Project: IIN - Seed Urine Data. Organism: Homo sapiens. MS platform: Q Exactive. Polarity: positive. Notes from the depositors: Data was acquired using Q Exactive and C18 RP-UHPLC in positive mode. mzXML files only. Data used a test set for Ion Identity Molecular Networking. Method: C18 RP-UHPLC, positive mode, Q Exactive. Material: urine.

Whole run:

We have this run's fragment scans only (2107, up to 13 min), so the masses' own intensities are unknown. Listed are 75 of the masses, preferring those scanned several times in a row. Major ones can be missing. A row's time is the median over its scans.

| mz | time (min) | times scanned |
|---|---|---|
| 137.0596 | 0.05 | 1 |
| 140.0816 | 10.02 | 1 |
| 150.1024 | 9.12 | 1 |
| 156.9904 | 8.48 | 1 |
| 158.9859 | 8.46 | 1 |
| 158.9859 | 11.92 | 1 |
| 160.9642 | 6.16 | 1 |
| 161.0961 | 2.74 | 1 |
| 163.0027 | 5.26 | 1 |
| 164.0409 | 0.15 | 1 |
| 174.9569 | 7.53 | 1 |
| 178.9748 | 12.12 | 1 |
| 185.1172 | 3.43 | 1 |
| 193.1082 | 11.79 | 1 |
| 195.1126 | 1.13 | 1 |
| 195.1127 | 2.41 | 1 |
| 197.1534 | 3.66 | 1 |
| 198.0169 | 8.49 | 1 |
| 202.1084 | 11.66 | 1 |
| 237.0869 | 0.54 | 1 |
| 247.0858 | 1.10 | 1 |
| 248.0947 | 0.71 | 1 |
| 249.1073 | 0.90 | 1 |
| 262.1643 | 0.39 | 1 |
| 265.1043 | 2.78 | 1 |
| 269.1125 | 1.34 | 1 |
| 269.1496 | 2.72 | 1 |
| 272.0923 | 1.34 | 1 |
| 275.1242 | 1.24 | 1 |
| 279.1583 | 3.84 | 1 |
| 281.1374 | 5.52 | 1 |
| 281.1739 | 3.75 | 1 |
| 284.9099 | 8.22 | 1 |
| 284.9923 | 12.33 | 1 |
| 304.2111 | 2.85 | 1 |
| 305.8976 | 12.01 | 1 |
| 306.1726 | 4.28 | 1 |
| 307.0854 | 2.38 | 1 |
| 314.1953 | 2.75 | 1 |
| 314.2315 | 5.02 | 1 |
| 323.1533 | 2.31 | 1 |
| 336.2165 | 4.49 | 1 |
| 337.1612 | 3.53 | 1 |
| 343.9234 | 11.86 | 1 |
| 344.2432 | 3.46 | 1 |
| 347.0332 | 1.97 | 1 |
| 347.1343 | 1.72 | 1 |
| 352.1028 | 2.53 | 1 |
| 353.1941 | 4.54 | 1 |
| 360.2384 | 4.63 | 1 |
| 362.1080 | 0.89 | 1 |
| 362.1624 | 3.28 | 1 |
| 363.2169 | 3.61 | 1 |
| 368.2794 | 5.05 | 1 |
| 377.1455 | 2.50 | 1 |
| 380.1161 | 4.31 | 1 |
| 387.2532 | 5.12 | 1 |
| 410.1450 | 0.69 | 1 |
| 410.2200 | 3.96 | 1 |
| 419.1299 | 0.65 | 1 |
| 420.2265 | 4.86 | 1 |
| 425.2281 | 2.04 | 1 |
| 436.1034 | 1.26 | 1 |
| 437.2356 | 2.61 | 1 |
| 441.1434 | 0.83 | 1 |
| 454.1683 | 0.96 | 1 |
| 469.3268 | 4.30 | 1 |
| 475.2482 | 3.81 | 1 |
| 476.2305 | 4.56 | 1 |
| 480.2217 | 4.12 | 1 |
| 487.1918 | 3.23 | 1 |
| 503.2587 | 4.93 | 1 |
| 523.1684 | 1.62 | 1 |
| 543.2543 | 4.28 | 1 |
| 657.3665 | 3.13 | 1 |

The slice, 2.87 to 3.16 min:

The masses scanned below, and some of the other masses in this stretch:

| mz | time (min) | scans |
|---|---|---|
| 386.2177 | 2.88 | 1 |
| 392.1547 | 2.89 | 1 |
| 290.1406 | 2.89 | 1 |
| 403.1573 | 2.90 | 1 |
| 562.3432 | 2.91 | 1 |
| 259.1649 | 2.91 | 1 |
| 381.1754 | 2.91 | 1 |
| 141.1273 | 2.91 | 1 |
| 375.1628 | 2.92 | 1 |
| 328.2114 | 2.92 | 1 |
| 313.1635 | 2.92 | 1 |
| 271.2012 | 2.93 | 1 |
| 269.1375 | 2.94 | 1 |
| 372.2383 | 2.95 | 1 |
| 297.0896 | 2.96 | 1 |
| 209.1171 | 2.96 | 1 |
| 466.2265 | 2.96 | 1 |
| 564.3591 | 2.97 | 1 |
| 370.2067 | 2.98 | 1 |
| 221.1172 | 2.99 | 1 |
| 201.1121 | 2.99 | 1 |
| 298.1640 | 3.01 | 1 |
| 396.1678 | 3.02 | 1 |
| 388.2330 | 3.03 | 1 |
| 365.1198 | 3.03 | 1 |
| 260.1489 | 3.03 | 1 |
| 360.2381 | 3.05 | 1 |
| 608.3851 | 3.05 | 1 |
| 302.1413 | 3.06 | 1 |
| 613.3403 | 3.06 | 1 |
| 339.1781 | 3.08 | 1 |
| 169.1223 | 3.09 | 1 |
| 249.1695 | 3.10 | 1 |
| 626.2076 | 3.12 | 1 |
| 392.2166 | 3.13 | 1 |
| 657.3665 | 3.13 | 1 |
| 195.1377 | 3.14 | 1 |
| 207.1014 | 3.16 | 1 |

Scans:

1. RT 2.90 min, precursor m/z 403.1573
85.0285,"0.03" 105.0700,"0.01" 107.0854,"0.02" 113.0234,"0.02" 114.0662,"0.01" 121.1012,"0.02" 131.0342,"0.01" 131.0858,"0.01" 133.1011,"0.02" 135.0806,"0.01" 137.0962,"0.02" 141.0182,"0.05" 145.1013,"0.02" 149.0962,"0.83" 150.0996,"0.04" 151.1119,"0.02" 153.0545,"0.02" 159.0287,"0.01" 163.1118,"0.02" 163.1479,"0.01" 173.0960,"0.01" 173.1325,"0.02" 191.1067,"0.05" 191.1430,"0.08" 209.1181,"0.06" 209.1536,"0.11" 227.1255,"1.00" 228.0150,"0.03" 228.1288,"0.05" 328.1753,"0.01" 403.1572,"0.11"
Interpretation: Tentative composition C16H28NaO10+.
Assigned peaks:
  141.0182 C6H5O4+
  149.0962 C10H13O+
  191.1067 C12H15O2+
  191.1430 C13H19O+
  209.1181 C12H17O3+
  209.1536 C13H21O2+
  227.1255 C10H20NaO4+
  403.1572 precursor

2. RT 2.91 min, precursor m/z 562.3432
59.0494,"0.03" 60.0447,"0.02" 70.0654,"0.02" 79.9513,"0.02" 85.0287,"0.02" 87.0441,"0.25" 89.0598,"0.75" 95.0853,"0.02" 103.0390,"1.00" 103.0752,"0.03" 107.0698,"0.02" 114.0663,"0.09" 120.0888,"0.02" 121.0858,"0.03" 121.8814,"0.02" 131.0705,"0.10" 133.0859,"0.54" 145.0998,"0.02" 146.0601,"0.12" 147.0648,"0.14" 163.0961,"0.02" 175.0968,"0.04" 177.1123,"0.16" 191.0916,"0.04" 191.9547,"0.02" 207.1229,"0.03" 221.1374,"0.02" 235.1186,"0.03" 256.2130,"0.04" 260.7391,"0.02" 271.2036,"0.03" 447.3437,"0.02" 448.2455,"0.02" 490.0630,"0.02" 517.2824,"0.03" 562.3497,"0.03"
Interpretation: C24H52NO13+; most likely C24H48O13 as [M+NH4]+. No structure assigned. Class: Carboxylic acids and derivatives.
Chance of each structure for C24H48O13 [M+NH4]+:
  CCOC(=O)COCCOCCOCCOCCOCCOCCOCCOCCOCCOCCO (in silico) (19%)
  COC(=O)CCOCCOCCOCCOCCOCCOCCOCCOCCOCCOCCO (3%)
  other (78%)
Assigned peaks:
  87.0441 C4H7O2+
  89.0598 C4H9O2+
  103.0390 C4H7O3+
  131.0705 C6H11O3+
  133.0859 C6H13O3+
  147.0648 C6H11O4+
  177.1123 C8H17O4+
  562.3497 precursor

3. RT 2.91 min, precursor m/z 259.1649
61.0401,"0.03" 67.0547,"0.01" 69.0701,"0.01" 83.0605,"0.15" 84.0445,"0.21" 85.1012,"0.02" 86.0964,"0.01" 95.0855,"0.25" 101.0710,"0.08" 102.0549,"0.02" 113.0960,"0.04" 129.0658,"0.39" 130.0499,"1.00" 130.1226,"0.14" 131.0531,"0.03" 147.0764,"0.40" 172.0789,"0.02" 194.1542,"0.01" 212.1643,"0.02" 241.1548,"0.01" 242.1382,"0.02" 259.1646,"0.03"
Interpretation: [M+H]+ of C12H22N2O4; a weak lead is 4-methylhexanoylglutamine, CCC(C)CCC(=O)NC(CCC(N)=O)C(=O)O or something close to it. Class: Carboxylic acids and derivatives.
Assigned peaks:
  83.0605 C4H7N2+
  84.0445 C4H6NO+
  95.0855 C7H11+
  101.0710 C4H9N2O+
  129.0658 C5H9N2O2+
  130.0499 C5H8NO3+
  130.1226 C7H16NO+
  147.0764 C5H11N2O3+
  259.1646 precursor

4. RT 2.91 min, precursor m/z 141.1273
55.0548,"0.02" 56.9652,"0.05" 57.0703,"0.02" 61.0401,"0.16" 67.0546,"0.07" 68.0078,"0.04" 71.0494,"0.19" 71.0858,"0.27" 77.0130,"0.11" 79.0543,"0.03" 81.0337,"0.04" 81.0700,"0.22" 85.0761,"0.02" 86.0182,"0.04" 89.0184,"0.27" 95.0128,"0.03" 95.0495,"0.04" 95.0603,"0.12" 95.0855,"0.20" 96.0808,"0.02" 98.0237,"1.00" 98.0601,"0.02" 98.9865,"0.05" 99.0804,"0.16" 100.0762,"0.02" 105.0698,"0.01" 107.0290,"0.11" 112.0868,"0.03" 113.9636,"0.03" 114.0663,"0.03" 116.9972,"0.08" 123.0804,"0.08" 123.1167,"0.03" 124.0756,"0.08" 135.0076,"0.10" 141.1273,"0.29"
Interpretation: Tentative composition C9H17O+. May be an in-source fragment. Much of the strong signal is not assigned to this ion.

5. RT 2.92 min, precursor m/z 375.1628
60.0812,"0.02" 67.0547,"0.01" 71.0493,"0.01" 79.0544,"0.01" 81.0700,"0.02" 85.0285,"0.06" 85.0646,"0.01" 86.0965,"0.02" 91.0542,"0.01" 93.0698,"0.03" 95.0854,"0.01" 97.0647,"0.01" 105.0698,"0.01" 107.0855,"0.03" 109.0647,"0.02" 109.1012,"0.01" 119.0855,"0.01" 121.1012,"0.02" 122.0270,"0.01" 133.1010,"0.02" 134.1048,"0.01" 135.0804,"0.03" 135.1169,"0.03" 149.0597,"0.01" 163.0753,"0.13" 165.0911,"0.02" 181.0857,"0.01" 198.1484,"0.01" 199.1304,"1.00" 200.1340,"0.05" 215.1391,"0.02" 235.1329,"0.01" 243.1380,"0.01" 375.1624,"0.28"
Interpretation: C15H28NaO9+; most likely C15H28O9 as [M+Na]+. No structure assigned. Another ion of the same compound would help confirm this.
Assigned peaks:
  85.0285 C4H5O2+
  163.0753 C10H11O2+
  199.1304 C9H20NaO3+
  375.1624 precursor

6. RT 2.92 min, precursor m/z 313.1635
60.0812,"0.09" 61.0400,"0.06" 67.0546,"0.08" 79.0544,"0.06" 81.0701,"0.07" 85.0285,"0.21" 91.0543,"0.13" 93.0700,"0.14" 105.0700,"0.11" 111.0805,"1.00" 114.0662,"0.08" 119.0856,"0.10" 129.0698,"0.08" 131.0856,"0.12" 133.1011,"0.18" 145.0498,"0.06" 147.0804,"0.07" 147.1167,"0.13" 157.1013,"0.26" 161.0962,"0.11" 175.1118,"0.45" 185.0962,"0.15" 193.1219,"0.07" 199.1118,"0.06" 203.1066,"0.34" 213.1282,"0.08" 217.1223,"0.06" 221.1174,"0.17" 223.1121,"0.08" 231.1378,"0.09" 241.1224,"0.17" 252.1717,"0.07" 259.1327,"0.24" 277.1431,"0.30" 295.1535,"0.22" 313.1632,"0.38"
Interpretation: Tentative composition C16H25O6+. This scan alone may not settle the call.
Assigned peaks:
  67.0546 C5H7+
  79.0544 C6H7+
  81.0701 C6H9+
  85.0285 C4H5O2+
  91.0543 C7H7+
  93.0700 C7H9+
  105.0700 C8H9+
  111.0805 C7H11O+
  119.0856 C9H11+
  129.0698 C10H9+
  131.0856 C10H11+
  133.1011 C10H13+
  145.0498 C6H9O4+
  147.0804 C10H11O+
  147.1167 C11H15+
  157.1013 C12H13+
  161.0962 C11H13O+
  175.1118 C12H15O+
  185.0962 C13H13O+
  193.1219 C12H17O2+
  199.1118 C14H15O+
  203.1066 C13H15O2+
  213.1282 C15H17O+
  217.1223 C14H17O2+
  221.1174 C13H17O3+ (loss of C3H8O3)
  223.1121 C16H15O+
  231.1378 C15H19O2+
  241.1224 C16H17O2+
  259.1327 C16H19O3+ (loss of 3 H2O)
  277.1431 C16H21O4+ (loss of 2 H2O)
  295.1535 C16H23O5+ (loss of H2O)
  313.1632 precursor

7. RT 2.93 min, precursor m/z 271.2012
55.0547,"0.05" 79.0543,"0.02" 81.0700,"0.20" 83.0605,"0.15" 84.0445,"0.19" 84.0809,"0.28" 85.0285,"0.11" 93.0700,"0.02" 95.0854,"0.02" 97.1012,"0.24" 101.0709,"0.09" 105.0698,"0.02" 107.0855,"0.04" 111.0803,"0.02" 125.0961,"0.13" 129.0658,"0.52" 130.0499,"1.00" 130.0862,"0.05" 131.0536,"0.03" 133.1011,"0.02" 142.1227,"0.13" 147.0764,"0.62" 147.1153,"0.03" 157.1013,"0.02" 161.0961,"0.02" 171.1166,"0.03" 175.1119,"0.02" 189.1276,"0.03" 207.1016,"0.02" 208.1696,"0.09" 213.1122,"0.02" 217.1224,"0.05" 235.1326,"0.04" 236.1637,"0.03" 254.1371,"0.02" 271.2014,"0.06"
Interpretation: Tentative composition C14H27N2O3+.
Assigned peaks:
  55.0547 C4H7+
  81.0700 C6H9+
  83.0605 C4H7N2+
  84.0445 C4H6NO+
  84.0809 C5H10N+
  85.0285 C4H5O2+
  97.1012 C7H13+
  101.0709 C4H9N2O+
  107.0855 C8H11+
  125.0961 C8H13O+
  129.0658 C5H9N2O2+
  130.0499 C5H8NO3+
  130.0862 C6H12NO2+
  142.1227 C8H16NO+
  147.0764 C5H11N2O3+
  208.1696 C13H22NO+ (loss of CH5NO2)
  271.2014 precursor

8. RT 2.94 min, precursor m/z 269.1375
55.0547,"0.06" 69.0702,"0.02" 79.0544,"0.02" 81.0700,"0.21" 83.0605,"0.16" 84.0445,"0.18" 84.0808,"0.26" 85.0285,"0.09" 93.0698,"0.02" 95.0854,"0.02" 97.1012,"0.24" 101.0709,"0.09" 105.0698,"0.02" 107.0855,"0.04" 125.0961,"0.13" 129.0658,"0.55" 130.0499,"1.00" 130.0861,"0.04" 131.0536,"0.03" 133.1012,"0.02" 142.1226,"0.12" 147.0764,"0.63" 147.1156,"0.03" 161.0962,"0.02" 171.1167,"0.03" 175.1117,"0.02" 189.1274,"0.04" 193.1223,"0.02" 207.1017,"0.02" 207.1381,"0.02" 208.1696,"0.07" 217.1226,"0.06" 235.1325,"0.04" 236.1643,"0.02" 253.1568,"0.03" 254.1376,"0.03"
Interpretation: Low-mass fragments fit 147.0764 C5H11N2O3+, 125.0961 C8H13O+, 101.0709 C4H9N2O+, 97.1012 C7H13+, 85.0285 C4H5O2+, 84.0808 C5H10N+, 84.0445 C4H6NO+, 83.0605 C4H7N2+, 81.0700 C6H9+, 55.0547 C4H7+. No formula scored well. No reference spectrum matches.

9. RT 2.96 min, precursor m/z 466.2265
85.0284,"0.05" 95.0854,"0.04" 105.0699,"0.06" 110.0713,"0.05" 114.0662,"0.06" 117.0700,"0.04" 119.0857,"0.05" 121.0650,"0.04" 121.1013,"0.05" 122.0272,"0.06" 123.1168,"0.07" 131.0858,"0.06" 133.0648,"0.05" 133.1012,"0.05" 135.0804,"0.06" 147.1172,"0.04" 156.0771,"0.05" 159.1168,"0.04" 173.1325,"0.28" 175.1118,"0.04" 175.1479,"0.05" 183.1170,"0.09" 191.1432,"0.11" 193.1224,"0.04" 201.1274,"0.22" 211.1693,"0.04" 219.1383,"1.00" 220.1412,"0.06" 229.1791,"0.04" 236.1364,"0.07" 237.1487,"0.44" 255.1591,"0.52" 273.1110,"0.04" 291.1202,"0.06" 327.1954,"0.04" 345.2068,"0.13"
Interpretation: C20H36NO11+; most likely C20H32O11 as [M+NH4]+. No structure assigned.
Assigned peaks:
  85.0284 C4H5O2+
  95.0854 C7H11+
  105.0699 C8H9+
  117.0700 C9H9+
  119.0857 C9H11+
  121.0650 C8H9O+
  121.1013 C9H13+
  123.1168 C9H15+
  131.0858 C10H11+
  133.0648 C9H9O+
  133.1012 C10H13+
  135.0804 C9H11O+
  159.1168 C12H15+
  173.1325 C13H17+
  175.1479 C13H19+
  183.1170 C14H15+
  191.1432 C13H19O+
  193.1224 C12H17O2+
  201.1274 C14H17O+
  219.1383 C14H19O2+
  229.1791 C13H25O3+
  237.1487 C14H21O3+
  255.1591 C14H23O4+

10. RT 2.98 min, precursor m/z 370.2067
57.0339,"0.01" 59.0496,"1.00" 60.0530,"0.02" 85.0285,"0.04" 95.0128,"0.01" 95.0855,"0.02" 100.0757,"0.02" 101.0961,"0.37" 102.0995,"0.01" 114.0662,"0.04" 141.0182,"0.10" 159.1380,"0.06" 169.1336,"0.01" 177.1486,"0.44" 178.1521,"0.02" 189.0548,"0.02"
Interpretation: Comes out with scan 5, and together they fit one molecule, C15H28O9, as [M+Na]+ there and [M+NH4]+ here. So this ion is probably C15H32NO9+.
Assigned peaks:
  59.0496 C3H7O+
  85.0285 C4H5O2+
  101.0961 C6H13O+
  141.0182 C6H5O4+
  159.1380 C9H19O2+
  177.1486 C9H21O3+

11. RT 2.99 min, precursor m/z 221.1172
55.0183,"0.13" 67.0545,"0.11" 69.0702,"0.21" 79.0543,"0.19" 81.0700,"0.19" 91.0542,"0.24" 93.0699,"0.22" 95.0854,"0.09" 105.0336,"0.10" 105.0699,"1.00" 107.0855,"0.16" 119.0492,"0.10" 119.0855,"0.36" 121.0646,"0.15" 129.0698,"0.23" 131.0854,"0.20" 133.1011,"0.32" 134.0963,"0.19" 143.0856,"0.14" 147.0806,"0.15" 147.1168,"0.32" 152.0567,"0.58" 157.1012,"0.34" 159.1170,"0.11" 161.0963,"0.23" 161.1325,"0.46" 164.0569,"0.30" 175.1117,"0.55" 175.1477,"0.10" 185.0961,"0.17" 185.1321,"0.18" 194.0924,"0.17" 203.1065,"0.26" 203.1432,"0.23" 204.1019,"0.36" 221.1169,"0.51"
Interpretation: Ion formula C13H17O3+; adduct and structure open.
Assigned peaks:
  55.0183 C3H3O+
  67.0545 C5H7+
  69.0702 C5H9+
  79.0543 C6H7+
  81.0700 C6H9+
  91.0542 C7H7+
  93.0699 C7H9+
  95.0854 C7H11+
  105.0336 C7H5O+
  105.0699 C8H9+
  107.0855 C8H11+
  119.0492 C8H7O+
  119.0855 C9H11+
  121.0646 C8H9O+
  129.0698 C10H9+ (loss of C3H8O3)
  131.0854 C10H11+ (loss of C3H6O3)
  133.1011 C10H13+ (loss of C3H4O3)
  143.0856 C11H11+ (loss of C2H6O3)
  147.0806 C10H11O+ (loss of C3H6O2)
  147.1168 C11H15+ (loss of C2H2O3)
  157.1012 C12H13+ (loss of CH2O2 + H2O)
  159.1170 C12H15+ (loss of CH2O3)
  161.0963 C11H13O+ (loss of C2H4O2)
  175.1117 C12H15O+ (loss of CH2O2)
  185.0961 C13H13O+ (loss of 2 H2O)
  203.1065 C13H15O2+ (loss of H2O)
  221.1169 precursor

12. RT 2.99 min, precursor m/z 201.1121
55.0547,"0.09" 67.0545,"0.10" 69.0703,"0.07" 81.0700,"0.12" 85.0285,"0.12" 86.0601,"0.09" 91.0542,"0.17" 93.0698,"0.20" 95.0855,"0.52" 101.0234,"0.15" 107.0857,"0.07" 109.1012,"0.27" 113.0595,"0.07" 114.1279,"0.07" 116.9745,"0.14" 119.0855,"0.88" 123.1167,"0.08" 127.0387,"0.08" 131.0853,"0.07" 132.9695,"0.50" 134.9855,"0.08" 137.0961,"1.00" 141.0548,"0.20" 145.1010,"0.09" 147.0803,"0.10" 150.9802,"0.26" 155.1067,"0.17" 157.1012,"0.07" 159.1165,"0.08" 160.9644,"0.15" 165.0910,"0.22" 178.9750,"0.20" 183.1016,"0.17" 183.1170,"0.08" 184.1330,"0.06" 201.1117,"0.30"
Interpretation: Ion formula C10H17O4+; adduct and structure open. May be an in-source fragment.
Assigned peaks:
  55.0547 C4H7+
  67.0545 C5H7+
  69.0703 C5H9+
  81.0700 C6H9+
  85.0285 C4H5O2+
  91.0542 C7H7+
  93.0698 C7H9+
  95.0855 C7H11+
  101.0234 C4H5O3+
  107.0857 C8H11+ (loss of C2H6O4)
  109.1012 C8H13+ (loss of C2H4O4)
  113.0595 C6H9O2+ (loss of C4H8O2)
  119.0855 C9H11+
  123.1167 C9H15+ (loss of CH2O4)
  127.0387 C6H7O3+ (loss of C4H10O)
  137.0961 C9H13O+ (loss of CH2O2 + H2O)
  141.0548 C7H9O3+ (loss of C3H8O)
  147.0803 C10H11O+ (loss of 3 H2O)
  155.1067 C9H15O2+ (loss of CH2O2)
  165.0910 C10H13O2+ (loss of 2 H2O)
  183.1016 C10H15O3+ (loss of H2O)
  201.1117 precursor

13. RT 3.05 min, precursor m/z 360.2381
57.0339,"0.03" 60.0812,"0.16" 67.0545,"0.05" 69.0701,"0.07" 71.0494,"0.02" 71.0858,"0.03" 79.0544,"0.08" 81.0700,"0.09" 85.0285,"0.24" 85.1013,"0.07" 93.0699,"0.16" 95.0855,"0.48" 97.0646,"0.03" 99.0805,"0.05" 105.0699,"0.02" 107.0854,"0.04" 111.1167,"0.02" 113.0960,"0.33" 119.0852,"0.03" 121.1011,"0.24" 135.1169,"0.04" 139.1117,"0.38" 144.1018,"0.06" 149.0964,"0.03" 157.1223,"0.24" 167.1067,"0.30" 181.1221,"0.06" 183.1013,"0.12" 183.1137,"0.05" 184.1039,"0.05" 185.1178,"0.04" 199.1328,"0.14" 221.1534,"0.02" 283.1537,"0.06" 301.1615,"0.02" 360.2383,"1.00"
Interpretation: CAR 11:1;O2, C18H33NO6, [M+H]+; acylcarnitine by its class-specific fragments.
Assigned peaks:
  57.0339 C3H5O+
  60.0812 C3H10N+
  67.0545 C5H7+
  69.0701 C5H9+
  71.0494 C4H7O+
  71.0858 C5H11+
  79.0544 C6H7+
  81.0700 C6H9+
  85.0285 C4H5O2+
  85.1013 C6H13+
  93.0699 C7H9+
  95.0855 C7H11+
  97.0646 C6H9O+
  99.0805 C6H11O+
  105.0699 C8H9+
  107.0854 C8H11+
  111.1167 C8H15+
  113.0960 C7H13O+
  119.0852 C9H11+
  121.1011 C9H13+
  135.1169 C10H15+
  139.1117 C9H15O+
  144.1018 C7H14NO2+
  149.0964 C10H13O+
  157.1223 C9H17O2+
  167.1067 C10H15O2+
  181.1221 C11H17O2+
  183.1013 C10H15O3+
  185.1178 C10H17O3+
  199.1328 C11H19O3+
  283.1537 C15H23O5+
  360.2383 precursor

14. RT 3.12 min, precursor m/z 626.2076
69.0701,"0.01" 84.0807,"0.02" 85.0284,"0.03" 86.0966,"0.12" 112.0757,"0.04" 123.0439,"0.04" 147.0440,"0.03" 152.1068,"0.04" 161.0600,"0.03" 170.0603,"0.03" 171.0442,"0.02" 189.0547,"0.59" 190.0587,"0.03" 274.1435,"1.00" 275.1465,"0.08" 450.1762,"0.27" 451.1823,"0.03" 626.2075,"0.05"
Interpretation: C28H36NO15+; most likely C28H35NO15 as [M+H]+. No structure assigned.
Assigned peaks:
  86.0966 C5H12N+
  152.1068 C9H14NO+
  189.0547 C11H9O3+
  274.1435 C16H20NO3+
  450.1762 C22H28NO9+
  626.2075 precursor

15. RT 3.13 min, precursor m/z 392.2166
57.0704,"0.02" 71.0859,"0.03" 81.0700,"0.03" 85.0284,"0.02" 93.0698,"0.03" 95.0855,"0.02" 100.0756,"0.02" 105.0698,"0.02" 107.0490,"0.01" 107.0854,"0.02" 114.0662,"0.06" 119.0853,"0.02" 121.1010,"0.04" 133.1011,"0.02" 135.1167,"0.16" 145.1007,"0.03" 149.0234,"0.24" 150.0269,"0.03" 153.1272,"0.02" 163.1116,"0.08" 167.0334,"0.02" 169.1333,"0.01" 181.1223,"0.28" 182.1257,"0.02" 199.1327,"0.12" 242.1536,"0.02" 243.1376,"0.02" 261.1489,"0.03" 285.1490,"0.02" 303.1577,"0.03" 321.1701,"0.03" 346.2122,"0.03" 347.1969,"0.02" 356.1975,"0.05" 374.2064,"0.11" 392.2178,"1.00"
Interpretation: Mass differences fit H2O to 374.2064. Tentative formulas, best first: C20H30N3O5+ 0.58. Top candidate: [M+H]+ of C20H29N3O5. If C20H30N3O5+: assigned product ions: 374.2064 C20H28N3O4+, 356.1975 C20H26N3O3+, 347.1969 C19H27N2O4+, 346.2122 C19H28N3O3+, 321.1701 C18H25O5+, 285.1490 C18H21O3+, 261.1489 C16H21O3+, 243.1376 C16H19O2+, 242.1536 C16H20NO+, 199.1327 C11H19O3+, 181.1223 C11H17O2+, 169.1333 C9H17N2O+, 167.0334 C8H7O4+, 163.1116 C11H15O+, 153.1272 C10H17O+, 149.0234 C8H5O3+, 145.1007 C11H13+, 135.1167 C10H15+, 133.1011 C10H13+, 121.1010 C9H13+, 119.0853 C9H11+, 114.0662 C4H8N3O+, 107.0854 C8H11+, 107.0490 C7H7O+, 105.0698 C8H9+, 100.0756 C5H10NO+, 95.0855 C7H11+, 93.0698 C7H9+, 85.0284 C4H5O2+, 81.0700 C6H9+, 71.0859 C5H11+, 57.0704 C4H9+. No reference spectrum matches.

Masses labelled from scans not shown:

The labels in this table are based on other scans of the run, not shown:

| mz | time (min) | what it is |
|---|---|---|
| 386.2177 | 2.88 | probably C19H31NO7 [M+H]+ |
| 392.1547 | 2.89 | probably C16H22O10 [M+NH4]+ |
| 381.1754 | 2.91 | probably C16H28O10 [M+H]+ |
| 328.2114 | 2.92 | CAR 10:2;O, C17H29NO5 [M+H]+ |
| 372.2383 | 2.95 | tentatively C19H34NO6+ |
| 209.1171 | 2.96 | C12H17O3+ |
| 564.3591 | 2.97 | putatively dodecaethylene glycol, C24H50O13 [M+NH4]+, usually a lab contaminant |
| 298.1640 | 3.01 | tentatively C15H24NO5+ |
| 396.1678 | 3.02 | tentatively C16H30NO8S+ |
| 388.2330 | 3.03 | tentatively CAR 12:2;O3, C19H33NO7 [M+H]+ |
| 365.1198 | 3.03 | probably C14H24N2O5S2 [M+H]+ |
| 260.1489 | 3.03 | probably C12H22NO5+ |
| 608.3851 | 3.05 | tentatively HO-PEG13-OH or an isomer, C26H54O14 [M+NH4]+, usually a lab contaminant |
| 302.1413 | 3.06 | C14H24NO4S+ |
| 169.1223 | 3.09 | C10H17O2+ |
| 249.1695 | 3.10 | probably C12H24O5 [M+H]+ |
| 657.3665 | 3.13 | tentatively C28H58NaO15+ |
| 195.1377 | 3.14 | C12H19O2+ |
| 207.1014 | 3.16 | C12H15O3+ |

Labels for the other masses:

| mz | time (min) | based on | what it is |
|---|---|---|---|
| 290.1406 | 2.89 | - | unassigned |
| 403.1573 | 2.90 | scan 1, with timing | probably [M+Na]+ of the molecule that gives 381.1754 (C16H28O10) |
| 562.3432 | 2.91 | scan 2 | probably C24H48O13 [M+NH4]+ |
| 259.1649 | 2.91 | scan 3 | tentatively 4-methylhexanoylglutamine or an isomer, C12H22N2O4 [M+H]+ |
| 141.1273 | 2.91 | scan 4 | tentatively C9H17O+ (the spectrum may be mixed) |
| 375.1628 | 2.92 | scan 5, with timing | probably [M+Na]+ of the molecule that gives 370.2067 (C15H28O9) |
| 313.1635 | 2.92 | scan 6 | tentatively C16H25O6+ |
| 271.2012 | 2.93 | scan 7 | tentatively C14H27N2O3+ |
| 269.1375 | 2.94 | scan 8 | unassigned |
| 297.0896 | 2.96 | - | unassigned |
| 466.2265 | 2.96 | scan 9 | probably C20H32O11 [M+NH4]+ |
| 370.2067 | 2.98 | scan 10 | probably C15H28O9 [M+NH4]+ |
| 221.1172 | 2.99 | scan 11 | C13H17O3+ |
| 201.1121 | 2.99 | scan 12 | C10H17O4+ |
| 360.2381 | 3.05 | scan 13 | CAR 11:1;O2, C18H33NO6 [M+H]+ |
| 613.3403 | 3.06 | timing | probably [M+Na]+ of the molecule that gives 608.3851 (tentatively HO-PEG13-OH or an isomer), usually a lab contaminant |
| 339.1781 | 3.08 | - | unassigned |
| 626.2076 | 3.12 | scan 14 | probably C28H35NO15 [M+H]+ |
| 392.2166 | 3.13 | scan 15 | unassigned |

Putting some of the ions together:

- At 2.91 min, 2 masses probably come from one molecule, C16H28O10: 381.1754 [M+H]+ and 403.1573 [M+Na]+.
- At 2.98 min, 2 masses probably come from one molecule, C15H28O9: 370.2067 [M+NH4]+ and 375.1628 [M+Na]+.
- At 3.05 min, 2 masses probably come from one molecule, tentatively HO-PEG13-OH or an isomer (C26H54O14), usually a lab contaminant: 608.3851 [M+NH4]+ and 613.3403 [M+Na]+.